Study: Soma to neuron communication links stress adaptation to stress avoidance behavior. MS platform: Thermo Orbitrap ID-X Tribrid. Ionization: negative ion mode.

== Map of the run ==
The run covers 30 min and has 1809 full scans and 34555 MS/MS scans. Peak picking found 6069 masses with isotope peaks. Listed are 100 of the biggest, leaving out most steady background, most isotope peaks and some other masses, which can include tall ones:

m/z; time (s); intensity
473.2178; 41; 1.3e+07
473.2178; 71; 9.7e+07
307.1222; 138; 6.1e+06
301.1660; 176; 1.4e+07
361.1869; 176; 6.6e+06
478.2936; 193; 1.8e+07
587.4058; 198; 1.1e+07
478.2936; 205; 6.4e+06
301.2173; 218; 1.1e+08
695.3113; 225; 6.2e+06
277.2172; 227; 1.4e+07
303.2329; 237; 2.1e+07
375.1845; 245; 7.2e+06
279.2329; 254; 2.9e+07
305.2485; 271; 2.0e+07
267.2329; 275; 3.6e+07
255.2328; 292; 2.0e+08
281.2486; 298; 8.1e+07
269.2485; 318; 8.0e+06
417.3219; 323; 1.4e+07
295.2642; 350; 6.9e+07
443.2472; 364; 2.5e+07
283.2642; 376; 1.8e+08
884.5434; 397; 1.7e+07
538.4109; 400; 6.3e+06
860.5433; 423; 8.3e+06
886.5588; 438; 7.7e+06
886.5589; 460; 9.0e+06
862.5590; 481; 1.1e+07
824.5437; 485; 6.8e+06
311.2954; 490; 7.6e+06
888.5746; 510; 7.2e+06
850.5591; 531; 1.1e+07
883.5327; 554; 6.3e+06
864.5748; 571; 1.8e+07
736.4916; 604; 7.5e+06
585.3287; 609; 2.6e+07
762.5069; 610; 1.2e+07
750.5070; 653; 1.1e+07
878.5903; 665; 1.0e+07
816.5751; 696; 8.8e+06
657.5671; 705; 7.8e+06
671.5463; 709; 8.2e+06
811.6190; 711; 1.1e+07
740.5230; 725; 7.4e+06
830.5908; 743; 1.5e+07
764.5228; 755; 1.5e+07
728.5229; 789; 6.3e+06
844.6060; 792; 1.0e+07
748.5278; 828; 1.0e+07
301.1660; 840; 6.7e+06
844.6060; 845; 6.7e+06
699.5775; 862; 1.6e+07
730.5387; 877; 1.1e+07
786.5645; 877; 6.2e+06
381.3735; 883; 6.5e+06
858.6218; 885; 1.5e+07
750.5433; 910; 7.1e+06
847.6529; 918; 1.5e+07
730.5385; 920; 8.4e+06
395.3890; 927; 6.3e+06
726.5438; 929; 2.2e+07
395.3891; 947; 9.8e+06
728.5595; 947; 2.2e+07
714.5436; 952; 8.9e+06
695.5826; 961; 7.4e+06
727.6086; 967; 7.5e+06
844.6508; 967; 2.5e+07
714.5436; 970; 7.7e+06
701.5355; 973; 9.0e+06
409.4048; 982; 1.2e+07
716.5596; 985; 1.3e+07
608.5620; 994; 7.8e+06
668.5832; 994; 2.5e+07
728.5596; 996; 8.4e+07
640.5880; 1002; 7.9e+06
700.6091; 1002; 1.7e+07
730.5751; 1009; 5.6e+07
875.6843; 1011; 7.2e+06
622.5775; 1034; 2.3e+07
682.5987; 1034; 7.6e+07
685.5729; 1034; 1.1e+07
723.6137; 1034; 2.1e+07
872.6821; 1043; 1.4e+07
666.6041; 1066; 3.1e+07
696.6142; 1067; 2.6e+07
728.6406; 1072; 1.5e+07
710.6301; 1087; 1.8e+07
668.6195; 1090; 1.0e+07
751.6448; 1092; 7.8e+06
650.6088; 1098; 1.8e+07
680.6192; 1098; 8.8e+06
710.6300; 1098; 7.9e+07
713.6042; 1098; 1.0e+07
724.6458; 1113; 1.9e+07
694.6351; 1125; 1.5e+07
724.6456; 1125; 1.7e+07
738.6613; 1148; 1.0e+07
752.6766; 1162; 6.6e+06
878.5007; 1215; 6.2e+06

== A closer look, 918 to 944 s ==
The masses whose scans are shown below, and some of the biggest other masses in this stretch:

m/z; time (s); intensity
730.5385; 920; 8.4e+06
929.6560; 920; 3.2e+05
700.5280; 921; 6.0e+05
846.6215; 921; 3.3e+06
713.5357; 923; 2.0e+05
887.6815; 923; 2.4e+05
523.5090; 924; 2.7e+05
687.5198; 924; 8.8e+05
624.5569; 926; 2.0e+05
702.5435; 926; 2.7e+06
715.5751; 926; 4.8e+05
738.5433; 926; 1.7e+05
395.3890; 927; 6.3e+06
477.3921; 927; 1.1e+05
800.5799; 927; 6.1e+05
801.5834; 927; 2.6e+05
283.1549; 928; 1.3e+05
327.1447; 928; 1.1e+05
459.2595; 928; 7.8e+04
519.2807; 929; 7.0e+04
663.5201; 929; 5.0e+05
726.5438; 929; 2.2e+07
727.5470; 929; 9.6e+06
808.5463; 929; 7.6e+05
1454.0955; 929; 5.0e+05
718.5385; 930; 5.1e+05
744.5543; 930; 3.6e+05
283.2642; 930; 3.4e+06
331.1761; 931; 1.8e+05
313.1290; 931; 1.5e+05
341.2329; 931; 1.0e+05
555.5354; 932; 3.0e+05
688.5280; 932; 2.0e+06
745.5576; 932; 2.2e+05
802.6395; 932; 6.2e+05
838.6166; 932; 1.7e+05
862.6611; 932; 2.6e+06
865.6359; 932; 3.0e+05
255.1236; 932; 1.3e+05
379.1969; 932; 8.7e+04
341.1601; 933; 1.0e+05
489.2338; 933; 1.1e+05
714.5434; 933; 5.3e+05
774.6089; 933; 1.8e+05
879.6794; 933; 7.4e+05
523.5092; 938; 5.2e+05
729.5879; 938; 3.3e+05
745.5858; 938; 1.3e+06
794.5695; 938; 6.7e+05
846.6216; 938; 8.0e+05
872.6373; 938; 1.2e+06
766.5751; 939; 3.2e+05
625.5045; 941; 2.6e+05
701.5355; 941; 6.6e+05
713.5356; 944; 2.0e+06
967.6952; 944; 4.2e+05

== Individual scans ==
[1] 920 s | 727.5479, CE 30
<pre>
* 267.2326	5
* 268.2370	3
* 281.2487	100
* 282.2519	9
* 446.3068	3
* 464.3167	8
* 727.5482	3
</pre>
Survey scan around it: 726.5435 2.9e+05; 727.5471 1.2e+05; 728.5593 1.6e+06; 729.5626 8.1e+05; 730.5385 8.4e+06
Probably PE O-36:3, C41H78NO7P, as [M-H]-. The selected precursor is its M+1 isotope peak. Estimated probability 0.88.

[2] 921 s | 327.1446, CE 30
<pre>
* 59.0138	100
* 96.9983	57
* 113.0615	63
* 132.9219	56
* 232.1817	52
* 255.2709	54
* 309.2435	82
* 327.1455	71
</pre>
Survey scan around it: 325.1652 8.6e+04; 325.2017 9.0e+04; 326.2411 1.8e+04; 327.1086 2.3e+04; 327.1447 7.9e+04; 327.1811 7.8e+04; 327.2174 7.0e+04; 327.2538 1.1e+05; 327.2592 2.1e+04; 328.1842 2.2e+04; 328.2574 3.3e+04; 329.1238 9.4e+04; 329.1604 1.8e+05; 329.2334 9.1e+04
Tentative composition C16H23O7-. This scan alone may not settle the call. The spectrum may be mixed.

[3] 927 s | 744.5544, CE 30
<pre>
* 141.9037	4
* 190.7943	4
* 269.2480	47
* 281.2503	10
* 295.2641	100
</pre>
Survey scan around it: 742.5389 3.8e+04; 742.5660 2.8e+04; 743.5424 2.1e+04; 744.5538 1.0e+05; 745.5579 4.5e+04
Probably PE 36:1, C41H80NO8P, as [M-H]-. Estimated probability 0.87.
Fragment ions:
m/z 269.2480 C17H33O2-
m/z 295.2641 C19H35O2-

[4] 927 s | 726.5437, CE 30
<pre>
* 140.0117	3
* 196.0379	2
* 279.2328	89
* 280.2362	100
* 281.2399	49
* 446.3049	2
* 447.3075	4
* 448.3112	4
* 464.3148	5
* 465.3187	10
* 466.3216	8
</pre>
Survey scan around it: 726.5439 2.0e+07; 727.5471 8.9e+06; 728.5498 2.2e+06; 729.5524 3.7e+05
Ion formula C41H77NO7P-; adduct and structure open. Estimated probability 1.00. Likely class: Glycerophospholipids.
Fragment ions:
m/z 279.2328 C18H31O2-
m/z 464.3148 C23H47NO6P-

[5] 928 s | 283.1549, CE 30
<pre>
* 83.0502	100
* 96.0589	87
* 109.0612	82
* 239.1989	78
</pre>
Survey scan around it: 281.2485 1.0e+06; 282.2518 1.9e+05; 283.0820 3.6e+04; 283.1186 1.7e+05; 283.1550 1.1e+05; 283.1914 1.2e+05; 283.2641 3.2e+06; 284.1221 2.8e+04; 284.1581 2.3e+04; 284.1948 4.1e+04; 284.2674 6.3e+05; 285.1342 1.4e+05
Ion formula C15H23O5-; adduct and structure open. This scan alone may not settle the call. Estimated probability 0.91. The spectrum may be mixed.
Fragment ions:
m/z 83.0502 C5H7O-

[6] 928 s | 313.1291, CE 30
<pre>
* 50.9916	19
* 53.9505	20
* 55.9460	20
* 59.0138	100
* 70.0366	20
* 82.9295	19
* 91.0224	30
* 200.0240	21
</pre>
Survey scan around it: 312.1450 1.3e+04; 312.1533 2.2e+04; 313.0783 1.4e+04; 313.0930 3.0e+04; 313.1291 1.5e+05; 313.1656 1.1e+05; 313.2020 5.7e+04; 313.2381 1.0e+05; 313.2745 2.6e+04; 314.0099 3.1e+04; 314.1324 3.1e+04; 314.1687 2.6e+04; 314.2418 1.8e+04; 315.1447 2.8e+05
Tentative composition C15H21O7-. This scan alone may not settle the call. The spectrum may be mixed.

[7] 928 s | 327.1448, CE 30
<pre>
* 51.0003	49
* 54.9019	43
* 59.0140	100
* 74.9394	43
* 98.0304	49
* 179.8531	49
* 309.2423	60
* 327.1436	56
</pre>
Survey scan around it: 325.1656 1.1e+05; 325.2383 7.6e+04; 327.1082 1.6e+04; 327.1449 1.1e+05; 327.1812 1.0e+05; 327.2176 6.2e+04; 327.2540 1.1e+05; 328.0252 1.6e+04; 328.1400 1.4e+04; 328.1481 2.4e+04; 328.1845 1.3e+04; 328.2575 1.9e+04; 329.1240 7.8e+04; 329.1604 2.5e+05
Tentative composition C16H23O7-. This scan alone may not settle the call. The spectrum may be mixed.

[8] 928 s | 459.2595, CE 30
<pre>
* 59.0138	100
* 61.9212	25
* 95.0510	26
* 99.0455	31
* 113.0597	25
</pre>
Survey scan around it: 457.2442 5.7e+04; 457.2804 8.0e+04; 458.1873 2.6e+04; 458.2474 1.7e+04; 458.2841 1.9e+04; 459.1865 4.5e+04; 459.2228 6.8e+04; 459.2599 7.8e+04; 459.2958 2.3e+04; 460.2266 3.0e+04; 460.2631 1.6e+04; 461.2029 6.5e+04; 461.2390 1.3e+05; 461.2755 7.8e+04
Tentative composition C23H39O9-. Estimated probability 0.57. The spectrum may be mixed.
Fragment ions:
m/z 59.0138 C2H3O2-
m/z 95.0510 C6H7O-
m/z 99.0455 C5H7O2-

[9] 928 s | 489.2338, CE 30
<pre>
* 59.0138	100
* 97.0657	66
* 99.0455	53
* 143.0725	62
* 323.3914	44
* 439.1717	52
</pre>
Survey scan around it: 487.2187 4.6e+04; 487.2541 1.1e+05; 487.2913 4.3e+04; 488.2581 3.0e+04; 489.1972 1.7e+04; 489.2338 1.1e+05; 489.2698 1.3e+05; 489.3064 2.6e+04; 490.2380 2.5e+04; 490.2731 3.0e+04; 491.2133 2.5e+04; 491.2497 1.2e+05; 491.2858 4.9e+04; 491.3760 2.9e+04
Tentative composition C23H37O11-. This scan alone may not settle the call. Estimated probability 0.69. The spectrum may be mixed.
Fragment ions:
m/z 59.0138 C2H3O2-
m/z 97.0657 C6H9O-
m/z 99.0455 C5H7O2-

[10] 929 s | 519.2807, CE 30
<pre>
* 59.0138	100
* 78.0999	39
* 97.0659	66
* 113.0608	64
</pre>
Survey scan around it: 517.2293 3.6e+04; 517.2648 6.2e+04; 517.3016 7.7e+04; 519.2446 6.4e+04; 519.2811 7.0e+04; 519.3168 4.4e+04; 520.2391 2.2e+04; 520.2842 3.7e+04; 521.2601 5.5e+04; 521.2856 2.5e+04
Tentative composition C25H43O11-. This scan alone may not settle the call. Estimated probability 0.77. The spectrum may be mixed.
Fragment ions:
m/z 59.0138 C2H3O2-
m/z 97.0659 C6H9O-
m/z 113.0608 C6H9O2-

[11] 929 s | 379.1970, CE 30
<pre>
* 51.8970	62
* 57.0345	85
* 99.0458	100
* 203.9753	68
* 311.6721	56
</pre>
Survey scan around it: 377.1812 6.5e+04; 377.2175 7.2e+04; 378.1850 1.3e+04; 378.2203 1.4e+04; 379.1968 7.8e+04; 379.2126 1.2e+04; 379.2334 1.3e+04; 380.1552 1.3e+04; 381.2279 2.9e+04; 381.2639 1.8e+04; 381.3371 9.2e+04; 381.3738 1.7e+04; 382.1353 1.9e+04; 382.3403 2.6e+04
Tentative composition C17H31O9-. This scan alone may not settle the call. Some main peaks are unassigned, so the spectrum may be mixed.

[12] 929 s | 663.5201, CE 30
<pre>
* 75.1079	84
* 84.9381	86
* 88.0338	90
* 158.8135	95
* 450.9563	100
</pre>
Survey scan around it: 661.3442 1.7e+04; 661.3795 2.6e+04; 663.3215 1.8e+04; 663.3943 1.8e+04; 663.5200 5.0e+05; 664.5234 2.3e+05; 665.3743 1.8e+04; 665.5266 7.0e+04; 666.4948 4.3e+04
Reads as inorganic or metal-containing ion. Estimated probability 0.65.

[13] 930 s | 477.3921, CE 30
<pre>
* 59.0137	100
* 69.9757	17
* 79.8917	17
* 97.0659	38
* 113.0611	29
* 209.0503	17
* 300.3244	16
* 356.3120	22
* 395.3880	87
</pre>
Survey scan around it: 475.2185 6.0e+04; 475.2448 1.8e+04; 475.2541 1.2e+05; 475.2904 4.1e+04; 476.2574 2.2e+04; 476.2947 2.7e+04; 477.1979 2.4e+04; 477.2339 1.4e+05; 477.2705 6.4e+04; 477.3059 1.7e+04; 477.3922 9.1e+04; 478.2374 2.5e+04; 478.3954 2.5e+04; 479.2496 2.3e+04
No annotation. The spectrum may be mixed.

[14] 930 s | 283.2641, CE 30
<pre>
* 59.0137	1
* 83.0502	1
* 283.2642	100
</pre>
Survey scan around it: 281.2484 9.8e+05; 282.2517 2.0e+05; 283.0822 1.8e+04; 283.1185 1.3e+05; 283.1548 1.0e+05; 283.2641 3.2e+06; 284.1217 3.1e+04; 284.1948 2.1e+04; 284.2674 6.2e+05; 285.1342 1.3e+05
Likely formula C18H36O2 ([M-H]-, ion C18H35O2-). This scan alone may not settle the call. Estimated probability 0.86.
Fragment ions:
m/z 59.0137 C2H3O2-
m/z 83.0502 C5H7O-
m/z 283.2642 precursor

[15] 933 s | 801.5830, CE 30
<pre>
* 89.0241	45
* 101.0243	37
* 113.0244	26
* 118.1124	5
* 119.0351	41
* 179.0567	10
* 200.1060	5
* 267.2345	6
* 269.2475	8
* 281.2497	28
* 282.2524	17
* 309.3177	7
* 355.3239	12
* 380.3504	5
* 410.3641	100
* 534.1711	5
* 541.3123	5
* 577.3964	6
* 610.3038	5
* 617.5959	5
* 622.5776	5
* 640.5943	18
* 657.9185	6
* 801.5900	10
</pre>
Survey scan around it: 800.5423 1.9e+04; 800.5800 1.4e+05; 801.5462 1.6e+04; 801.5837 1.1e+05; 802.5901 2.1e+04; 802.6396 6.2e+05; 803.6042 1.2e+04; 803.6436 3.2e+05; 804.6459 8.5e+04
Ion formula C44H83NO9P-; adduct and structure open. The selected precursor is its M+1 isotope peak. Estimated probability 0.93.

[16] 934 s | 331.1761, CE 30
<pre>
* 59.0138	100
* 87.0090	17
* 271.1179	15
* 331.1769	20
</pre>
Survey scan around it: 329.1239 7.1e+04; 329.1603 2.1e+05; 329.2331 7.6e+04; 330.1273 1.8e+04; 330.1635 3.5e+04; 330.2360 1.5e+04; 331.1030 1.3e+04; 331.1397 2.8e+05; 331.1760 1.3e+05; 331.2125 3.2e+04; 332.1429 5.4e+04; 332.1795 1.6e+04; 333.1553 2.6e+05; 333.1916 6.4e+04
Ion formula C16H27O7-; adduct and structure open. Estimated probability 0.98.
Fragment ions:
m/z 59.0138 C2H3O2-
m/z 87.0090 C3H3O3-
m/z 271.1179 C13H19O6- loss of C3H8O
m/z 331.1769 precursor

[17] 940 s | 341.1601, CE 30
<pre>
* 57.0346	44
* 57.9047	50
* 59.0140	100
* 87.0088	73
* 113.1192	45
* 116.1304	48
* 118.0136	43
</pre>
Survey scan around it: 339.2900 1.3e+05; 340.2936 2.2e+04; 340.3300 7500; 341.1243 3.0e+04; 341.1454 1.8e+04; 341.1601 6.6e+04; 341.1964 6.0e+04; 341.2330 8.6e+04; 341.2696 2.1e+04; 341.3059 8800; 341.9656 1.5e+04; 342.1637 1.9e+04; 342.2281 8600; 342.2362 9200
Tentative composition C17H25O7-. Estimated probability 0.65. The spectrum may be mixed.
Fragment ions:
m/z 57.0346 C3H5O-
m/z 59.0140 C2H3O2-
m/z 87.0088 C3H3O3-

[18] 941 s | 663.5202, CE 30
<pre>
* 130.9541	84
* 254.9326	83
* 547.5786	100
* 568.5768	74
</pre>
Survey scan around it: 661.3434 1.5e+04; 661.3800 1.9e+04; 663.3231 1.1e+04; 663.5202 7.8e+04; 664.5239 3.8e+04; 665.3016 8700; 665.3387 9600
Reads as inorganic or metal-containing ion. Estimated probability 0.65.

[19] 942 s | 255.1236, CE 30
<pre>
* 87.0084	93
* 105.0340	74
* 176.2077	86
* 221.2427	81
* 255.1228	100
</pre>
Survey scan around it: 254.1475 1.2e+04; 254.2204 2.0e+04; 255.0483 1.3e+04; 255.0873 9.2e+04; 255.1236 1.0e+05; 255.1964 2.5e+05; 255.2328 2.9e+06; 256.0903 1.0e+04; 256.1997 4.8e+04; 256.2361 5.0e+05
Ion formula C13H19O5-; adduct and structure open. This scan alone may not settle the call. Estimated probability 0.93. The spectrum may be mixed.
Fragment ions:
m/z 87.0084 C3H3O3- loss of C10H16O2
m/z 105.0340 C7H5O- loss of C6H14O4
m/z 255.1228 precursor

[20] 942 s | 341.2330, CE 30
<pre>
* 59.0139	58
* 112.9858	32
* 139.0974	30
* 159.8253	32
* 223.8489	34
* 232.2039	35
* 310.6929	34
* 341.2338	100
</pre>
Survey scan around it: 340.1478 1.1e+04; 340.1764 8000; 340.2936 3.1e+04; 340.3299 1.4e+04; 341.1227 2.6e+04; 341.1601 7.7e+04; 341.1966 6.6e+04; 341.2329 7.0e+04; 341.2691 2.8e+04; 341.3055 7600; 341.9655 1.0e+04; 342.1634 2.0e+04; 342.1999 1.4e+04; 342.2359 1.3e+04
Tentative composition C19H33O5-. The spectrum may be mixed.

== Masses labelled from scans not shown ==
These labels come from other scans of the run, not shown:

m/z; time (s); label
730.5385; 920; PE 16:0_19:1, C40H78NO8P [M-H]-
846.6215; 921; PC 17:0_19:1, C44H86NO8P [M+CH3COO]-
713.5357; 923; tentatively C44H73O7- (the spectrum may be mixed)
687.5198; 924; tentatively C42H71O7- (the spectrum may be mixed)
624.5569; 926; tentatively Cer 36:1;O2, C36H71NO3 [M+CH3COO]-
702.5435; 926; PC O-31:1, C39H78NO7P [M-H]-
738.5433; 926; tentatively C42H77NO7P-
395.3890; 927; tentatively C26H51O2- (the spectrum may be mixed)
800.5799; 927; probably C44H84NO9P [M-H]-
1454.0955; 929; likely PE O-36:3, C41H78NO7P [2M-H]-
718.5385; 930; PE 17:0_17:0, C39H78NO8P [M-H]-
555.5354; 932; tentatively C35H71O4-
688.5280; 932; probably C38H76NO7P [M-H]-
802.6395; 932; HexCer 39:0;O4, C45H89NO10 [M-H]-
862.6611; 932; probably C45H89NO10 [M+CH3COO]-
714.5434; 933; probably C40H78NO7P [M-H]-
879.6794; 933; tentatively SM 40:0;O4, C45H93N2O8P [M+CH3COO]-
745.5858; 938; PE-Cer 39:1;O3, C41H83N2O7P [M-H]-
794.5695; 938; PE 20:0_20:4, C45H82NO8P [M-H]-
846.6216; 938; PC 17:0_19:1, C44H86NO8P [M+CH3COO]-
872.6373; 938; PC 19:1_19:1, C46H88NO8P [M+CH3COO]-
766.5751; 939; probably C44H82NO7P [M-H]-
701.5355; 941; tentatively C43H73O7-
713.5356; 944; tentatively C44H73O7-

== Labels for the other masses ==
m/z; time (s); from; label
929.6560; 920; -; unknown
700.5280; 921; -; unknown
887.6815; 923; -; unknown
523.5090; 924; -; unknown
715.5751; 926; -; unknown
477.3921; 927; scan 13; unknown
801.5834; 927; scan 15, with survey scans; probably an isotope peak of 800.5799
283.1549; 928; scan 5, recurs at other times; probably C15H23O5- (the spectrum may be mixed) (perhaps background, or a peak's tail)
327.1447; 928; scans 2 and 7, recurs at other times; tentatively C16H23O7- (the spectrum may be mixed) (perhaps background, or a peak's tail)
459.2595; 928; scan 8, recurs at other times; tentatively C23H39O9- (the spectrum may be mixed) (perhaps background, or a peak's tail)
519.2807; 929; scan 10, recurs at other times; tentatively C25H43O11- (the spectrum may be mixed) (perhaps background, or a peak's tail)
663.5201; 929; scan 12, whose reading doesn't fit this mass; unknown
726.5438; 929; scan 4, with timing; probably [M-H]- of the molecule that gives 1454.0955 (likely PE O-36:3)
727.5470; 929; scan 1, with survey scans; probably an isotope peak of 726.5438
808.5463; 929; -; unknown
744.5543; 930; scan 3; likely PE 36:1, C41H80NO8P [M-H]-
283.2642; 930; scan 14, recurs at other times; probably C18H36O2 [M-H]- (perhaps background, or a peak's tail)
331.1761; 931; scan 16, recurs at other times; C16H27O7- (perhaps background, or a peak's tail)
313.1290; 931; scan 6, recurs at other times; tentatively C15H21O7- (the spectrum may be mixed) (perhaps background, or a peak's tail)
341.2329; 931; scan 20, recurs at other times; tentatively C19H33O5- (the spectrum may be mixed) (perhaps background, or a peak's tail)
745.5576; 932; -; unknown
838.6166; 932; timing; probably [M+Cl]- of the molecule that gives 802.6395 (HexCer 39:0;O4)
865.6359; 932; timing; probably [M+NO3]- of the molecule that gives 802.6395 (HexCer 39:0;O4)
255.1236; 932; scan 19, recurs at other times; probably C13H19O5- (the spectrum may be mixed) (perhaps background, or a peak's tail)
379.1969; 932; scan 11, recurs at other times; tentatively C17H31O9- (the spectrum may be mixed) (perhaps background, or a peak's tail)
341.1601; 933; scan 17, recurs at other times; tentatively C17H25O7- (the spectrum may be mixed) (perhaps background, or a peak's tail)
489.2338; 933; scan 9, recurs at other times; tentatively C23H37O11- (the spectrum may be mixed) (perhaps background, or a peak's tail)
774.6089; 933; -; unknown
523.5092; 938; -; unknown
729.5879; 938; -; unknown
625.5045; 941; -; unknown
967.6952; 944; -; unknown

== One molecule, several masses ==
- At 929 s, 2 masses probably come from one molecule, likely PE O-36:3 (C41H78NO7P): 1454.0955 [2M-H]- and 726.5438 [M-H]-.
- At 932 s, 3 masses probably come from one molecule, HexCer 39:0;O4 (C45H89NO10): 802.6395 [M-H]-, 838.6166 [M+Cl]- and 865.6359 [M+NO3]-.